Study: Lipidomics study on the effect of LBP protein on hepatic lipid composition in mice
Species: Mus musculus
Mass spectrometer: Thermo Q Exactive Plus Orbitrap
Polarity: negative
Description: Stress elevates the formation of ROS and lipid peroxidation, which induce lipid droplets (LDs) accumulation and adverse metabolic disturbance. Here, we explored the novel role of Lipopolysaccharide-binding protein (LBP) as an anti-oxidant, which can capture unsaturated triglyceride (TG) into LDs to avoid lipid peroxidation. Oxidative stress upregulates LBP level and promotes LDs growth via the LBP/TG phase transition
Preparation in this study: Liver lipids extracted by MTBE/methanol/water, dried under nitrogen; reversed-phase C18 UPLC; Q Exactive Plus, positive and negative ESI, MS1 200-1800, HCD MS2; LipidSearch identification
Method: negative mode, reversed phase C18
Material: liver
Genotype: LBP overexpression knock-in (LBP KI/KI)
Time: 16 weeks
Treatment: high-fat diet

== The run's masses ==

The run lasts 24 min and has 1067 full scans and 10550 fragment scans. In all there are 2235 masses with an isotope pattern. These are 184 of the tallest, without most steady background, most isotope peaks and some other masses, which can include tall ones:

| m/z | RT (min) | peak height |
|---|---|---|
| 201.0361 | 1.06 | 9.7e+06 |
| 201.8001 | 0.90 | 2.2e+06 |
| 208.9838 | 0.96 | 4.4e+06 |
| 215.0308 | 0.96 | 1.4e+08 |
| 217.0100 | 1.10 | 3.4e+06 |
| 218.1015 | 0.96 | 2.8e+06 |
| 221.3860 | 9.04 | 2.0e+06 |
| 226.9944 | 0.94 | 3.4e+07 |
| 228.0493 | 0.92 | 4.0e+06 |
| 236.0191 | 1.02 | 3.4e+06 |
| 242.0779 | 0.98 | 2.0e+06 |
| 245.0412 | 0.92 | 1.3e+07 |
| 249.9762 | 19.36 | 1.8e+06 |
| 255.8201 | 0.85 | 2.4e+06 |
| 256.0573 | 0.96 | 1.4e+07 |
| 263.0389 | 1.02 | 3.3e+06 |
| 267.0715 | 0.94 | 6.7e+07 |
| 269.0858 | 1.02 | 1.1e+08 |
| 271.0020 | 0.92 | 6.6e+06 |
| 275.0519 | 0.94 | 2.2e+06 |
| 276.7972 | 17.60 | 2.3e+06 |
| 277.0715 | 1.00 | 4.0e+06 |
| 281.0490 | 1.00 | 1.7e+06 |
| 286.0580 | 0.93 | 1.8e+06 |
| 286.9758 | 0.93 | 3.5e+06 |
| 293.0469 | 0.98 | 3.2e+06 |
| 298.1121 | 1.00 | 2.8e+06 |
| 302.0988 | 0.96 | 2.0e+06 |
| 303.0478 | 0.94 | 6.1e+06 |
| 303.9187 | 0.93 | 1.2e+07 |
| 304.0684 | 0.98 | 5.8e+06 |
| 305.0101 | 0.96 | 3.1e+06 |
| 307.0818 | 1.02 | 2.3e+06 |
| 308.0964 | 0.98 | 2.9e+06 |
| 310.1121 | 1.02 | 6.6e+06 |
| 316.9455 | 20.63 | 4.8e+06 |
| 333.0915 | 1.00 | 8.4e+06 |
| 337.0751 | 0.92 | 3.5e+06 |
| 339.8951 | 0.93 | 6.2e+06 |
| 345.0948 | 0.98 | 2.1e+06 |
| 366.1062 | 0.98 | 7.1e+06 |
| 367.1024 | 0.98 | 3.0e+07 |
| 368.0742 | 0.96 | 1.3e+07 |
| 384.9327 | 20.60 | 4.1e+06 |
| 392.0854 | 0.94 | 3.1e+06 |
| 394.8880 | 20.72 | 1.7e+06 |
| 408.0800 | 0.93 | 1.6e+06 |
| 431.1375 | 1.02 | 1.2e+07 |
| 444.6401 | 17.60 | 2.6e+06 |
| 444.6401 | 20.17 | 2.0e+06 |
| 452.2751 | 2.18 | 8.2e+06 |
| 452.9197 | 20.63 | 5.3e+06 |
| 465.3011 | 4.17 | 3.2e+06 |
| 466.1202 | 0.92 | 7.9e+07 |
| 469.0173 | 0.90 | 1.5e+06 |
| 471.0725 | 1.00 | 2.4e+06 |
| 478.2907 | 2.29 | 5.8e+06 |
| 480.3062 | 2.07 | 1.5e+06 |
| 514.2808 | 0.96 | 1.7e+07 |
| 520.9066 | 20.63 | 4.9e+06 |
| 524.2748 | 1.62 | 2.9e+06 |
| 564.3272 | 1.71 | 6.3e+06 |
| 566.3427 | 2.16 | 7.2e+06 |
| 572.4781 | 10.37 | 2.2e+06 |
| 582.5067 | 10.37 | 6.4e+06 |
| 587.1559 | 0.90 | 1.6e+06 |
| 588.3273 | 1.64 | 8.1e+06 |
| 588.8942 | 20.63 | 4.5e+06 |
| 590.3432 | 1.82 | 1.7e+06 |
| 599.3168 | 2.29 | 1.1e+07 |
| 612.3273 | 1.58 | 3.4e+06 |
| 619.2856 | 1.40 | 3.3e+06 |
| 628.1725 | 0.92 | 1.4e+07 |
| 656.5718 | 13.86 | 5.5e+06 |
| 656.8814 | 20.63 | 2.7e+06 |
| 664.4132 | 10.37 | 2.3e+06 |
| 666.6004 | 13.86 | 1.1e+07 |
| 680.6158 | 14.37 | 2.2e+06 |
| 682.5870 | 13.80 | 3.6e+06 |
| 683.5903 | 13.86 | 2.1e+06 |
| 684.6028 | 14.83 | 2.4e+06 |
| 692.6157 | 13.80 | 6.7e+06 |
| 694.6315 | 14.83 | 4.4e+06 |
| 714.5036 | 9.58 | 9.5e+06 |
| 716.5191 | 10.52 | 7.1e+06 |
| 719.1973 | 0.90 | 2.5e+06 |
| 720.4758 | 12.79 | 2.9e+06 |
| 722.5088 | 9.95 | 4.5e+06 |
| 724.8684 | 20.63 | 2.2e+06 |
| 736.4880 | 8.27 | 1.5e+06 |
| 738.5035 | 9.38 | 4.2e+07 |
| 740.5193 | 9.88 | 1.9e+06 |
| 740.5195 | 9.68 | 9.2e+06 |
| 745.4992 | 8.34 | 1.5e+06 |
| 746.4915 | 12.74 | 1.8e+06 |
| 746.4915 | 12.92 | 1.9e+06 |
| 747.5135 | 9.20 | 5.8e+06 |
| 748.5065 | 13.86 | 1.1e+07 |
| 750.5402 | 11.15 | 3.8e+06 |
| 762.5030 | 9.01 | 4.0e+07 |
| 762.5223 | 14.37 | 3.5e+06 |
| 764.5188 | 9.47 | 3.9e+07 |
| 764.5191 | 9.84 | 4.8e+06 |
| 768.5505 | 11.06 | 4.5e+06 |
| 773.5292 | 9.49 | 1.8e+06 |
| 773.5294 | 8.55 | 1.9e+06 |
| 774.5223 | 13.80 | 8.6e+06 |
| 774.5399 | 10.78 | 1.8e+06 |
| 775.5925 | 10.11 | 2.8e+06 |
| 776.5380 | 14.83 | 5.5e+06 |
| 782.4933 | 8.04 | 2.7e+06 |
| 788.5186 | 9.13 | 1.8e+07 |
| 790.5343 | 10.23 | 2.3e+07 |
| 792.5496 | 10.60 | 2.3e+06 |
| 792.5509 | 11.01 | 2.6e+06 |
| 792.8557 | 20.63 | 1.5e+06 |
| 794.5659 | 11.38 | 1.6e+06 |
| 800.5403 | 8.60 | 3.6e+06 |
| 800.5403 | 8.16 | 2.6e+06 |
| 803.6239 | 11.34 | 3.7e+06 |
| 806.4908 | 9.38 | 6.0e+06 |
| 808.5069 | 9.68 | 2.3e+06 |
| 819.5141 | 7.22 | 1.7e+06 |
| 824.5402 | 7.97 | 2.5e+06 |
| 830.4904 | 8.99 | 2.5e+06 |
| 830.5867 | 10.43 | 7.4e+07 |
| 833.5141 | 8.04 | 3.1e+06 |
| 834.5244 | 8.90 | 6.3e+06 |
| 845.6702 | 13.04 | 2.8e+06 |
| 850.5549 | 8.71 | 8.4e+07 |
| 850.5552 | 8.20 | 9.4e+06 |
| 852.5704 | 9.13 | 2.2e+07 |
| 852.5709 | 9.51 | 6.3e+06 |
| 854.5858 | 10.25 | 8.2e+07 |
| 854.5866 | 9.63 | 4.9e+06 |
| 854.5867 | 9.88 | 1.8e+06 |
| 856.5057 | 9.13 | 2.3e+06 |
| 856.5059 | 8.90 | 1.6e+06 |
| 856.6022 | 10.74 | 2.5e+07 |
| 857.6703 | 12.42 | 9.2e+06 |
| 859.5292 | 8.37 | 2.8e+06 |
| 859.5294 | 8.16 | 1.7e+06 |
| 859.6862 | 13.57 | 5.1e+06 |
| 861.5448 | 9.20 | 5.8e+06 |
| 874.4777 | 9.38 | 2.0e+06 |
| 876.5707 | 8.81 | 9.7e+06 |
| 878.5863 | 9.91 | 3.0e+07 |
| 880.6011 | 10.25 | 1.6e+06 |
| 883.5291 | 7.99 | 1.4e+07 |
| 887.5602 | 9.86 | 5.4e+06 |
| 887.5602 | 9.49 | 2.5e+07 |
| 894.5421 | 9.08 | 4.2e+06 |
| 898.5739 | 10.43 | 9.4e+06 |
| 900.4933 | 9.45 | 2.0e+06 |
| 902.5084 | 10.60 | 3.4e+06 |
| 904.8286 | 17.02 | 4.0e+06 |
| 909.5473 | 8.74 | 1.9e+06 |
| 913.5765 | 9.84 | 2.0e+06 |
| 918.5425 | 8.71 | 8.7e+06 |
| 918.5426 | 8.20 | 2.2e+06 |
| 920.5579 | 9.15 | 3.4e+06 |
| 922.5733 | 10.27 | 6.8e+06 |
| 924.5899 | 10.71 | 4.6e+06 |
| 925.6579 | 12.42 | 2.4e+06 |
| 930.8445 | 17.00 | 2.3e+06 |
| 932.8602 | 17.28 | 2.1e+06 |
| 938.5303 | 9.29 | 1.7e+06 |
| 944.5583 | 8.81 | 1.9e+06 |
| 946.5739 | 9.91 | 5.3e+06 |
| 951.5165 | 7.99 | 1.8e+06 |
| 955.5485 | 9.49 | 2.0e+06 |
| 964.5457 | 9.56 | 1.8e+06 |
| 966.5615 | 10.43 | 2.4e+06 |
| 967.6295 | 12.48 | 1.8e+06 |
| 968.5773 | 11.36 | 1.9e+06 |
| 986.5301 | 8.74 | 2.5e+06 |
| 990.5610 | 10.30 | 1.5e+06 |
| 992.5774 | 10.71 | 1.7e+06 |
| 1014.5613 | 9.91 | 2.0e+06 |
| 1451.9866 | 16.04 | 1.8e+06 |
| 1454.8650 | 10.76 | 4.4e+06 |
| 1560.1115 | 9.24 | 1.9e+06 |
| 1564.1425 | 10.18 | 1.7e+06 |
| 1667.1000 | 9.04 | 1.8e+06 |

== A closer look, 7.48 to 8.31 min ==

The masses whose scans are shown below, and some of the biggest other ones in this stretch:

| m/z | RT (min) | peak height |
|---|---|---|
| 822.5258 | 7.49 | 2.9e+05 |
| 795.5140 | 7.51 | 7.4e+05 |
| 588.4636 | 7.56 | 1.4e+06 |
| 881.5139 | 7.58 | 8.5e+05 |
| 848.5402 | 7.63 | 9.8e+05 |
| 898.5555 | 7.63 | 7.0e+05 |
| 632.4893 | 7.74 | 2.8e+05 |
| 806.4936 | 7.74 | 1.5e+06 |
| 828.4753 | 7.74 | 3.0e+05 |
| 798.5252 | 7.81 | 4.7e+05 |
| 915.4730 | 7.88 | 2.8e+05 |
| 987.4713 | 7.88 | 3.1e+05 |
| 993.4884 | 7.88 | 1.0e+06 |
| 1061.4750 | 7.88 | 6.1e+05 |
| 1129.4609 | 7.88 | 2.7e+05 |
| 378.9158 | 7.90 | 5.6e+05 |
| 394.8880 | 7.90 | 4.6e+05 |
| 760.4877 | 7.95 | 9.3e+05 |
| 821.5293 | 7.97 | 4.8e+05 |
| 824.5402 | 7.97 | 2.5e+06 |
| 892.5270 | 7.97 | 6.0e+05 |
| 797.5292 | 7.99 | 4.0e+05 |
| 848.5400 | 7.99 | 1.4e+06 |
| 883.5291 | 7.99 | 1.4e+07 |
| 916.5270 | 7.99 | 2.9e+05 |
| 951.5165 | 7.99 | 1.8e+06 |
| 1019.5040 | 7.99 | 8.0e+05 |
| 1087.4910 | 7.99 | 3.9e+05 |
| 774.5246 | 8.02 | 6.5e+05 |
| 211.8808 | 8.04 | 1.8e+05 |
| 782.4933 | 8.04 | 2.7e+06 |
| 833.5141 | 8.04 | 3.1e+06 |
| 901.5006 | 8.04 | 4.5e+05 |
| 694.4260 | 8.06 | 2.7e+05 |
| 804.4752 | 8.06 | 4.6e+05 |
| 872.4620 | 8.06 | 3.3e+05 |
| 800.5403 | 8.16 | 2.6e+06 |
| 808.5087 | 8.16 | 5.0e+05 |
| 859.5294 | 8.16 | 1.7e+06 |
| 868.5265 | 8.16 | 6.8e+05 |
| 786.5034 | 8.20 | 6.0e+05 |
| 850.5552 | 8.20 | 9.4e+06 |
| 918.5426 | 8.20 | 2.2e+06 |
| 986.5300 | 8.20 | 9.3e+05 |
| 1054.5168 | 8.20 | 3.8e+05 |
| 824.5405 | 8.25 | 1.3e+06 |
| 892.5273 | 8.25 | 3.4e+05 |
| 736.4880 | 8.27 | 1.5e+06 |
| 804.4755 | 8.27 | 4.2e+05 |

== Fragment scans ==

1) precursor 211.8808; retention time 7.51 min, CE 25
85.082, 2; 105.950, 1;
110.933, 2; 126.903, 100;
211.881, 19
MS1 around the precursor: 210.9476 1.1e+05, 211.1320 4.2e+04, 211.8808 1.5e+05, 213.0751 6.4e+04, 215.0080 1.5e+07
Reads as inorganic or metal-containing ion.

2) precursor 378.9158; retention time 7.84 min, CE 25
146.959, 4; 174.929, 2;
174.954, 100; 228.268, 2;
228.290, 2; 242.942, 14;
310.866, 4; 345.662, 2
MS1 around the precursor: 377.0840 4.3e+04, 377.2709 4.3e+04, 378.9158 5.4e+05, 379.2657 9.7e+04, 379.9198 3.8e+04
Reads as inorganic or metal-containing ion.

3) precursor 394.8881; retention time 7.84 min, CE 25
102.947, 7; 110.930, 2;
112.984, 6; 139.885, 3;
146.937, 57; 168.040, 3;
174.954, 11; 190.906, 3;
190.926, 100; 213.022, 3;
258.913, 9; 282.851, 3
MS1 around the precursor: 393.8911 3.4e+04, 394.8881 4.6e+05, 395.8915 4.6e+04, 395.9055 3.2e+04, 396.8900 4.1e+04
Reads as inorganic or metal-containing ion.

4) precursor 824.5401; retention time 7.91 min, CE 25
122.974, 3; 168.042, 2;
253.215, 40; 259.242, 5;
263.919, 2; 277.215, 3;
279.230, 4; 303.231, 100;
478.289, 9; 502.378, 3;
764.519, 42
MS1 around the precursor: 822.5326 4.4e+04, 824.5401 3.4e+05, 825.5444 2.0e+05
Level 3: PC 16:1_20:4 | C44H78NO8P | [M+HCOO]-.
Assigned peaks: m/z 764.519 C43H75NO8P- loss of C2H4O2 | m/z 478.289 C23H45NO7P- | m/z 303.231 C20H31O2- | m/z 259.242 C19H31- | m/z 253.215 C16H29O2-

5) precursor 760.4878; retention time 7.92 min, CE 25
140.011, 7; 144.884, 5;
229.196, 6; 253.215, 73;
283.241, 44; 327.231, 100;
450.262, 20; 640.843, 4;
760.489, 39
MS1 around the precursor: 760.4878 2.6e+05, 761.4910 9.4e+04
Level 3: PE 16:1_22:6 | C43H72NO8P | [M-H]-.
Assigned peaks: m/z 760.489 precursor | m/z 450.262 C28H36NO4- | m/z 327.231 C22H31O2- | m/z 283.241 C21H31- | m/z 253.215 C16H29O2- | m/z 140.011 C2H7NO4P-

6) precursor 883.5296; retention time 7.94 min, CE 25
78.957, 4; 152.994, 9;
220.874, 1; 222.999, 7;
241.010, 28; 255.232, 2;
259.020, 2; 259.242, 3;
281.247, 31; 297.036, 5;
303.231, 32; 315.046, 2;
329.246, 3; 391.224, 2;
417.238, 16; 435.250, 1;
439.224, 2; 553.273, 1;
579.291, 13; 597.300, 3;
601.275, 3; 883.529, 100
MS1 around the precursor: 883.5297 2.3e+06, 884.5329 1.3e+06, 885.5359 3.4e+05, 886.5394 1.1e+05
Lipid: PI 18:1_20:4 (C47H81O13P, [M-H]-).
Assigned peaks: m/z 883.529 precursor | m/z 601.275 C29H46O11P- | m/z 597.300 C27H50O12P- | m/z 579.291 C27H48O11P- | m/z 439.224 C30H31O3- | m/z 435.250 C28H35O4- | m/z 417.238 C21H38O6P- | m/z 391.224 C26H31O3- | m/z 329.246 C22H33O2- | m/z 315.046 C9H16O10P- | m/z 303.231 C20H31O2- | m/z 297.036 C9H14O9P- | m/z 281.247 C18H33O2- | m/z 259.242 C19H31- | m/z 259.020 C6H12O9P- | m/z 255.232 C16H31O2- | m/z 241.010 C6H10O8P- | m/z 222.999 C6H8O7P- | m/z 152.994 C3H6O5P-

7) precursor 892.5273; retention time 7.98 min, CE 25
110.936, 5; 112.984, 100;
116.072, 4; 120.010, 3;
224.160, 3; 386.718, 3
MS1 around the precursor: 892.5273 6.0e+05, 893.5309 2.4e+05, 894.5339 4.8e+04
Elutes with scan 4, and together they fit one molecule, C44H78NO8P, as [M+HCOO]- there and [M+HCOO+HCOONa]- here. That would make the ion C46H80NNaO12P-.
Assigned peaks: m/z 112.984 C2H2NaO4-

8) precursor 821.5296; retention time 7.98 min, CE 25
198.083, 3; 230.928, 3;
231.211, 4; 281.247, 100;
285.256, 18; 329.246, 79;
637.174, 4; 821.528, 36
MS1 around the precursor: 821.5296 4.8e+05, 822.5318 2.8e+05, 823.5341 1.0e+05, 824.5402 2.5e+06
Ion formula C46H78O10P-; adduct and structure open. Likely class: Glycerophospholipids.
Assigned peaks: m/z 821.528 precursor | m/z 329.246 C22H33O2- | m/z 285.256 C21H33- | m/z 281.247 C18H33O2-

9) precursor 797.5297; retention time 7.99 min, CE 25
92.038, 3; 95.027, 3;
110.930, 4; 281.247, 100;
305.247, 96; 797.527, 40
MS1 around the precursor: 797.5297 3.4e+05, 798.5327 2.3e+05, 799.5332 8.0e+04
Tentative composition C44H78O10P-.
Assigned peaks: m/z 797.527 precursor | m/z 305.247 C20H33O2- | m/z 281.247 C18H33O2-

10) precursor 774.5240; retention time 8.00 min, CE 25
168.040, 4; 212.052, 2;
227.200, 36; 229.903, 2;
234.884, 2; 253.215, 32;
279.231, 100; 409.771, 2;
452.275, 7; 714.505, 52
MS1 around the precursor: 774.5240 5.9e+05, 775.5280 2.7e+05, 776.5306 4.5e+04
[M+HCOO]- of PC 32:2, C40H76NO8P (rule-based lipid annotation).
Assigned peaks: m/z 452.275 C21H43NO7P- | m/z 279.231 C18H31O2- | m/z 253.215 C16H29O2- | m/z 227.200 C14H27O2-

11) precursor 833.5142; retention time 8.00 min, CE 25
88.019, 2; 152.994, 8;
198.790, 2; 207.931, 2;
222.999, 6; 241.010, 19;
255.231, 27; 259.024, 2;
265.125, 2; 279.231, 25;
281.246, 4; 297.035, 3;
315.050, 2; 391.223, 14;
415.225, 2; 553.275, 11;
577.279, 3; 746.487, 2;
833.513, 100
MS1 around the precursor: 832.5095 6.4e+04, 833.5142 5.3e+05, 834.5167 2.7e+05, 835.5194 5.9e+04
The fragments point to phosphatidylinositol: PI 16:0_18:2, C43H79O13P, [M-H]-.
Assigned peaks: m/z 833.513 precursor | m/z 553.275 C25H46O11P- | m/z 415.225 C28H31O3- | m/z 391.223 C19H36O6P- | m/z 315.050 C16H11O7- | m/z 297.035 C9H14O9P- | m/z 281.246 C18H33O2- | m/z 279.231 C18H31O2- | m/z 259.024 C13H7O6- | m/z 255.231 C16H31O2- | m/z 241.010 C6H10O8P- | m/z 222.999 C6H8O7P- | m/z 152.994 C3H6O5P-

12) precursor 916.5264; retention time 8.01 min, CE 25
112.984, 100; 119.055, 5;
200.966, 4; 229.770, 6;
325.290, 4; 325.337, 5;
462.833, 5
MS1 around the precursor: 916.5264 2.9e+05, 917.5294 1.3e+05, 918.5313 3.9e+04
Tentative composition C48H80NNaO12P-. This ion alone may not settle the call.
Assigned peaks: m/z 112.984 C2H2NaO4-

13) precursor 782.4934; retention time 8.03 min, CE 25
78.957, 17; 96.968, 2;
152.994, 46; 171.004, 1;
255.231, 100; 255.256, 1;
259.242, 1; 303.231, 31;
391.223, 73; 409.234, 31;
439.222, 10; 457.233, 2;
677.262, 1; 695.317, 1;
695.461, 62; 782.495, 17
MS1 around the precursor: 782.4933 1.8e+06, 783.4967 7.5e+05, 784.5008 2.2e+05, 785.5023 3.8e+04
The fragments point to phosphatidylserine: PS 16:0_20:4, C42H74NO10P, [M-H]-.
Assigned peaks: m/z 782.495 precursor | m/z 695.461 C39H68O8P- loss of C3H5NO2 | m/z 439.222 C23H36O6P- | m/z 409.234 C19H38O7P- | m/z 391.223 C19H36O6P- | m/z 303.231 C20H31O2- | m/z 255.231 C16H31O2- | m/z 152.994 C3H6O5P-

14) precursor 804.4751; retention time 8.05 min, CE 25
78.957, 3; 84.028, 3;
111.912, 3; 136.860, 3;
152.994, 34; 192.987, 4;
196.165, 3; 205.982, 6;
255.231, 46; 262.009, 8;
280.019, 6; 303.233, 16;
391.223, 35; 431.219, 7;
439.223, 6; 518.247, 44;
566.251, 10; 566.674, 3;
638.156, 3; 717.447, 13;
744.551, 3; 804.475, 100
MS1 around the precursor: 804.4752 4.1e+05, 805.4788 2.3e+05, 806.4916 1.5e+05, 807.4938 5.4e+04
Elutes with scan 13, and the two masses fit one molecule, C42H74NO10P, as [M-H]- there and [M+Na-2H]- here. Lipid PS 36:4 (C42H74NO10P, [M+Na-2H]-); chains and positions are not fixed. This ion alone may not settle the call.
Assigned peaks: m/z 804.475 precursor | m/z 717.447 C41H66O8P- | m/z 431.219 C28H31O4- | m/z 280.019 C6H12NNaO8P- | m/z 255.231 C16H31O2- | m/z 205.982 C3H6NNaO6P- | m/z 192.987 C3H7NaO6P-

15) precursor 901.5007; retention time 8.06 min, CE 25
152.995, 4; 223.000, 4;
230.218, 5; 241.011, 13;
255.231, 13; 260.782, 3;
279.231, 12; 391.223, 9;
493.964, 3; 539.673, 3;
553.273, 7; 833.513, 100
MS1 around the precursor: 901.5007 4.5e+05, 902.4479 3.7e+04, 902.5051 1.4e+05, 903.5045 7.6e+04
Appears at about the same time as scan 11, and the two masses fit one molecule, C43H79O13P, as [M-H]- there and [M-H+HCOONa]- here. Lipid PI 34:2 (C43H79O13P, [M-H+HCOONa]-); chains and positions are not fixed. This ion alone may not settle the call.
Assigned peaks: m/z 833.513 C43H78O13P- loss of CHNaO2 | m/z 279.231 C18H31O2- | m/z 255.231 C16H31O2-

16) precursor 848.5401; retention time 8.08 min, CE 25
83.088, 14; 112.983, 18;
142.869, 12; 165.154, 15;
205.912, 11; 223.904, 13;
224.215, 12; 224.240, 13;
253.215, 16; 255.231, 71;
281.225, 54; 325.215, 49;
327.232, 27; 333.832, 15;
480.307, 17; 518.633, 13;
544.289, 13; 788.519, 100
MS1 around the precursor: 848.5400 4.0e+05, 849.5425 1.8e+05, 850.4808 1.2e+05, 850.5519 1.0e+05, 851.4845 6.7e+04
The fragments point to phosphatidylcholine: PC 16:1_22:6, C46H78NO8P, [M+HCOO]-.
Assigned peaks: m/z 788.519 C45H75NO8P- loss of C2H4O2 | m/z 325.215 C22H29O2- | m/z 281.225 C21H29- | m/z 255.231 C16H31O2- | m/z 253.215 C16H29O2-

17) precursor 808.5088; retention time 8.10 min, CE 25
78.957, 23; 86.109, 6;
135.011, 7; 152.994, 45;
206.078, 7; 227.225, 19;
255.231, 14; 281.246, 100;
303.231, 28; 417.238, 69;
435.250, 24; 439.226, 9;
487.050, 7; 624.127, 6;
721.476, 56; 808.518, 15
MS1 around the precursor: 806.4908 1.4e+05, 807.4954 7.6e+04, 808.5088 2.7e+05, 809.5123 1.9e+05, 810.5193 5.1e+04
Lipid: PS 18:1_20:4 (C44H76NO10P, [M-H]-). Double-bond positions are not determined.
Assigned peaks: m/z 721.476 C41H70O8P- loss of C3H5NO2 | m/z 417.238 C21H38O6P- | m/z 303.231 C20H31O2- | m/z 281.246 C18H33O2- | m/z 255.231 C16H31O2- | m/z 152.994 C3H6O5P-

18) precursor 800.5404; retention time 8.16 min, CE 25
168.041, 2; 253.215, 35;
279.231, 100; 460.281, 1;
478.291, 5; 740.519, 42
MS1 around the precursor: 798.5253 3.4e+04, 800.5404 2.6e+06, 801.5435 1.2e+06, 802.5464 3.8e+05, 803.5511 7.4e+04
phosphatidylcholine; PC 16:1_18:2; C42H78NO8P; [M+HCOO]-.
Assigned peaks: m/z 740.519 C41H75NO8P- loss of C2H4O2 | m/z 478.291 C23H45NO7P- | m/z 279.231 C18H31O2- | m/z 253.215 C16H29O2-

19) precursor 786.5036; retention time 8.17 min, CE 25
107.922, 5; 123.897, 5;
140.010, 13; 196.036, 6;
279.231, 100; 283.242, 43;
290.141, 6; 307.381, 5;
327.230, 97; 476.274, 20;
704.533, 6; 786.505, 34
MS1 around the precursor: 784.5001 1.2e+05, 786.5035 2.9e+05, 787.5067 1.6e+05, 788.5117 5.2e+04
[M-H]- of PE 18:2_22:6, C45H74NO8P (rule-based lipid annotation).
Assigned peaks: m/z 786.505 precursor | m/z 476.274 C23H43NO7P- | m/z 327.230 C22H31O2- | m/z 283.242 C21H31- | m/z 279.231 C18H31O2- | m/z 196.036 C5H11NO5P- | m/z 140.010 C2H7NO4P-

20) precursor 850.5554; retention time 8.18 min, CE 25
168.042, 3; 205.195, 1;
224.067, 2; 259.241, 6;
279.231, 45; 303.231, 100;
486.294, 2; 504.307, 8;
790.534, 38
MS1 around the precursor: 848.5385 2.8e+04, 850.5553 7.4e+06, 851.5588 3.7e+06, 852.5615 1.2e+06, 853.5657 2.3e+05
Fragments are those of a phosphatidylcholine. Mass fits PC 18:2_20:4, C46H80NO8P, as [M+HCOO]-. Chain lengths come from the fragments; sn-positions and double-bond positions are open.
Assigned peaks: m/z 790.534 C45H77NO8P- loss of C2H4O2 | m/z 504.307 C25H47NO7P- | m/z 303.231 C20H31O2- | m/z 279.231 C18H31O2- | m/z 259.241 C19H31-

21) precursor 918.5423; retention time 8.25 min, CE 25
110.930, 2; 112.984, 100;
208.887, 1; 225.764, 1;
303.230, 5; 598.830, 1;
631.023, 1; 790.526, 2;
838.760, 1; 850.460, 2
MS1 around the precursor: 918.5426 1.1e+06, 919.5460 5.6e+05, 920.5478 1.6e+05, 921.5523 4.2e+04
Appears at about the same time as scan 20, and together they fit one molecule, C46H80NO8P, as [M+HCOO]- there and [M+HCOO+HCOONa]- here. That would make the ion C48H82NNaO12P-.
Assigned peaks: m/z 303.230 C20H31O2- | m/z 112.984 C2H2NaO4-

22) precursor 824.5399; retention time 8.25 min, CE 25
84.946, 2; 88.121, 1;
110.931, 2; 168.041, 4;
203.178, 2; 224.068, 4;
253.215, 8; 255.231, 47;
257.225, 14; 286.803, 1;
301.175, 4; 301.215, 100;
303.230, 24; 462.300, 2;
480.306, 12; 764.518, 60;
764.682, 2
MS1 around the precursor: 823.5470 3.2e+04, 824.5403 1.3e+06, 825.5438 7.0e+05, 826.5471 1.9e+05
[M+HCOO]- of PC 16:0_20:5, C44H78NO8P (rule-based lipid annotation).
Assigned peaks: m/z 764.518 C43H75NO8P- loss of C2H4O2 | m/z 480.306 C23H47NO7P- | m/z 303.230 C20H31O2- | m/z 301.215 C20H29O2- | m/z 257.225 C19H29- | m/z 255.231 C16H31O2- | m/z 253.215 C16H29O2- | m/z 224.068 C7H15NO5P- | m/z 168.041 C4H11NO4P-

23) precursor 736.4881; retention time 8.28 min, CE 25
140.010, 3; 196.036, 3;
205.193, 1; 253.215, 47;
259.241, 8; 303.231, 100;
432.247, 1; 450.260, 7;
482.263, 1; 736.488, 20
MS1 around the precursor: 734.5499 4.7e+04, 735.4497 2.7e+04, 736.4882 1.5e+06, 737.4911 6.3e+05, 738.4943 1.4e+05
Fragments are those of a phosphatidylethanolamine. Mass fits PE 16:1_20:4, C41H72NO8P, as [M-H]-.
Assigned peaks: m/z 736.488 precursor | m/z 450.260 C21H41NO7P- | m/z 303.231 C20H31O2- | m/z 259.241 C19H31- | m/z 253.215 C16H29O2-

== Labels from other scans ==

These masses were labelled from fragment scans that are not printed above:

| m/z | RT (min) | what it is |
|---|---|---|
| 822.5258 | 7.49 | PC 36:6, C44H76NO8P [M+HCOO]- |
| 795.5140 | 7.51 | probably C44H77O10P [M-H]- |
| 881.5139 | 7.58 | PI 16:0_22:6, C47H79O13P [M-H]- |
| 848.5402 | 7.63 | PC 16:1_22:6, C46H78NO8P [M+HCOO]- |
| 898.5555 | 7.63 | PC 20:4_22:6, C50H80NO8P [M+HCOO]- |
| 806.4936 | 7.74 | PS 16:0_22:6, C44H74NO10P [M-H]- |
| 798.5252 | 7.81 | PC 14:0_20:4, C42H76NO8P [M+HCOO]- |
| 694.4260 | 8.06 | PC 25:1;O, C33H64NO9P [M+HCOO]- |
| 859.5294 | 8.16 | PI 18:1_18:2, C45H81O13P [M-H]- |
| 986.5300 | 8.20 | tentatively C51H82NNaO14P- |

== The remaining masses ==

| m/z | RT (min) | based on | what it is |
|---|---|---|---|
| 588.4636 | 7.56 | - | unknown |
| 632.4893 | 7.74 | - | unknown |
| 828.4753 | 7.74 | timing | probably [M+Na-2H]- of the molecule that gives 806.4936 (PS 16:0_22:6) |
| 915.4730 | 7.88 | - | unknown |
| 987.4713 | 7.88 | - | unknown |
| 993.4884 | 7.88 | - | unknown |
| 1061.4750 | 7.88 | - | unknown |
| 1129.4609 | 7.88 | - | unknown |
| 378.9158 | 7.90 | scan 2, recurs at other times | probably an inorganic or metal-containing ion (perhaps background, or a peak's tail) |
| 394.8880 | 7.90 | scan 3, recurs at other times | probably an inorganic or metal-containing ion (perhaps background, or a peak's tail) |
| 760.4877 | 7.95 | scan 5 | PE 16:1_22:6, C43H72NO8P [M-H]- |
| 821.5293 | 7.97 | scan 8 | C46H78O10P- |
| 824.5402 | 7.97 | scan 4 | PC 16:1_20:4, C44H78NO8P [M+HCOO]- |
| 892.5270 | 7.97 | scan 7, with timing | probably [M+HCOO+HCOONa]- of the molecule that gives 824.5402 (PC 16:1_20:4) |
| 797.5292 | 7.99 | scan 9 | tentatively C44H78O10P- |
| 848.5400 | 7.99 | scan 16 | PC 16:1_22:6, C46H78NO8P [M+HCOO]- |
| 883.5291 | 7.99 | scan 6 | PI 18:1_20:4, C47H81O13P [M-H]- |
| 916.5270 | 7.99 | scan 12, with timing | probably [M+HCOO+HCOONa]- of the molecule that gives 848.5400 (PC 16:1_22:6) |
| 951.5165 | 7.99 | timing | probably [M-H+HCOONa]- of the molecule that gives 883.5291 (PI 18:1_20:4) |
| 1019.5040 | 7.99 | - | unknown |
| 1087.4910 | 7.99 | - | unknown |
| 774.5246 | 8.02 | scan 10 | PC 32:2, C40H76NO8P [M+HCOO]- |
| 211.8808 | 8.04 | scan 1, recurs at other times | probably an inorganic or metal-containing ion (perhaps background, or a peak's tail) |
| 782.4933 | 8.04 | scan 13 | PS 16:0_20:4, C42H74NO10P [M-H]- |
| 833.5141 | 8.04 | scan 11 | PI 16:0_18:2, C43H79O13P [M-H]- |
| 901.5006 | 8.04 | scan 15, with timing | probably [M-H+HCOONa]- of the molecule that gives 833.5141 (PI 16:0_18:2) |
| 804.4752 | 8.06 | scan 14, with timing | probably [M+Na-2H]- of the molecule that gives 782.4933 (PS 16:0_20:4) |
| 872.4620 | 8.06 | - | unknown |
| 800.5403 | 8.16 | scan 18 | PC 16:1_18:2, C42H78NO8P [M+HCOO]- |
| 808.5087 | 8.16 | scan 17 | PS 18:1_20:4, C44H76NO10P [M-H]- |
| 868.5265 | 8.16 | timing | probably [M+HCOO+HCOONa]- of the molecule that gives 800.5403 (PC 16:1_18:2) |
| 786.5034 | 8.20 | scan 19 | PE 18:2_22:6, C45H74NO8P [M-H]- |
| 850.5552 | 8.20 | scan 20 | PC 18:2_20:4, C46H80NO8P [M+HCOO]- |
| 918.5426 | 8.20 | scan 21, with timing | probably [M+HCOO+HCOONa]- of the molecule that gives 850.5552 (PC 18:2_20:4) |
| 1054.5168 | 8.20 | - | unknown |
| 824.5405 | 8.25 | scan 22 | PC 16:0_20:5, C44H78NO8P [M+HCOO]- |
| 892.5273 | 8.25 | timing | probably [M+HCOO+HCOONa]- of the molecule that gives 824.5405 (PC 16:0_20:5) |
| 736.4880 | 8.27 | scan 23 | PE 16:1_20:4, C41H72NO8P [M-H]- |
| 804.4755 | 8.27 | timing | probably [M-H+HCOONa]- of the molecule that gives 736.4880 (PE 16:1_20:4) |

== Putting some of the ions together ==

- At 7.74 min, 2 masses probably come from one molecule, PS 16:0_22:6 (C44H74NO10P): 806.4936 [M-H]- and 828.4753 [M+Na-2H]-.
- At 7.97 min, 2 masses probably come from one molecule, PC 16:1_20:4 (C44H78NO8P): 824.5402 [M+HCOO]- and 892.5270 [M+HCOO+HCOONa]-.
- At 7.99 min, 2 masses probably come from one molecule, PI 18:1_20:4 (C47H81O13P): 883.5291 [M-H]- and 951.5165 [M-H+HCOONa]-.
- At 7.99 min, 2 masses probably come from one molecule, PC 16:1_22:6 (C46H78NO8P): 848.5400 [M+HCOO]- and 916.5270 [M+HCOO+HCOONa]-.
- At 8.04 min, 2 masses probably come from one molecule, PI 16:0_18:2 (C43H79O13P): 833.5141 [M-H]- and 901.5006 [M-H+HCOONa]-.
- At 8.04 min, 2 masses probably come from one molecule, PS 16:0_20:4 (C42H74NO10P): 782.4933 [M-H]- and 804.4752 [M+Na-2H]-.
- At 8.16 min, 2 masses probably come from one molecule, PC 16:1_18:2 (C42H78NO8P): 800.5403 [M+HCOO]- and 868.5265 [M+HCOO+HCOONa]-.
- At 8.20 min, 2 masses probably come from one molecule, PC 18:2_20:4 (C46H80NO8P): 850.5552 [M+HCOO]- and 918.5426 [M+HCOO+HCOONa]-.
- At 8.25 min, 2 masses probably come from one molecule, PC 16:0_20:5 (C44H78NO8P): 824.5405 [M+HCOO]- and 892.5273 [M+HCOO+HCOONa]-.
- At 8.27 min, 2 masses probably come from one molecule, PE 16:1_20:4 (C41H72NO8P): 736.4880 [M-H]- and 804.4755 [M-H+HCOONa]-.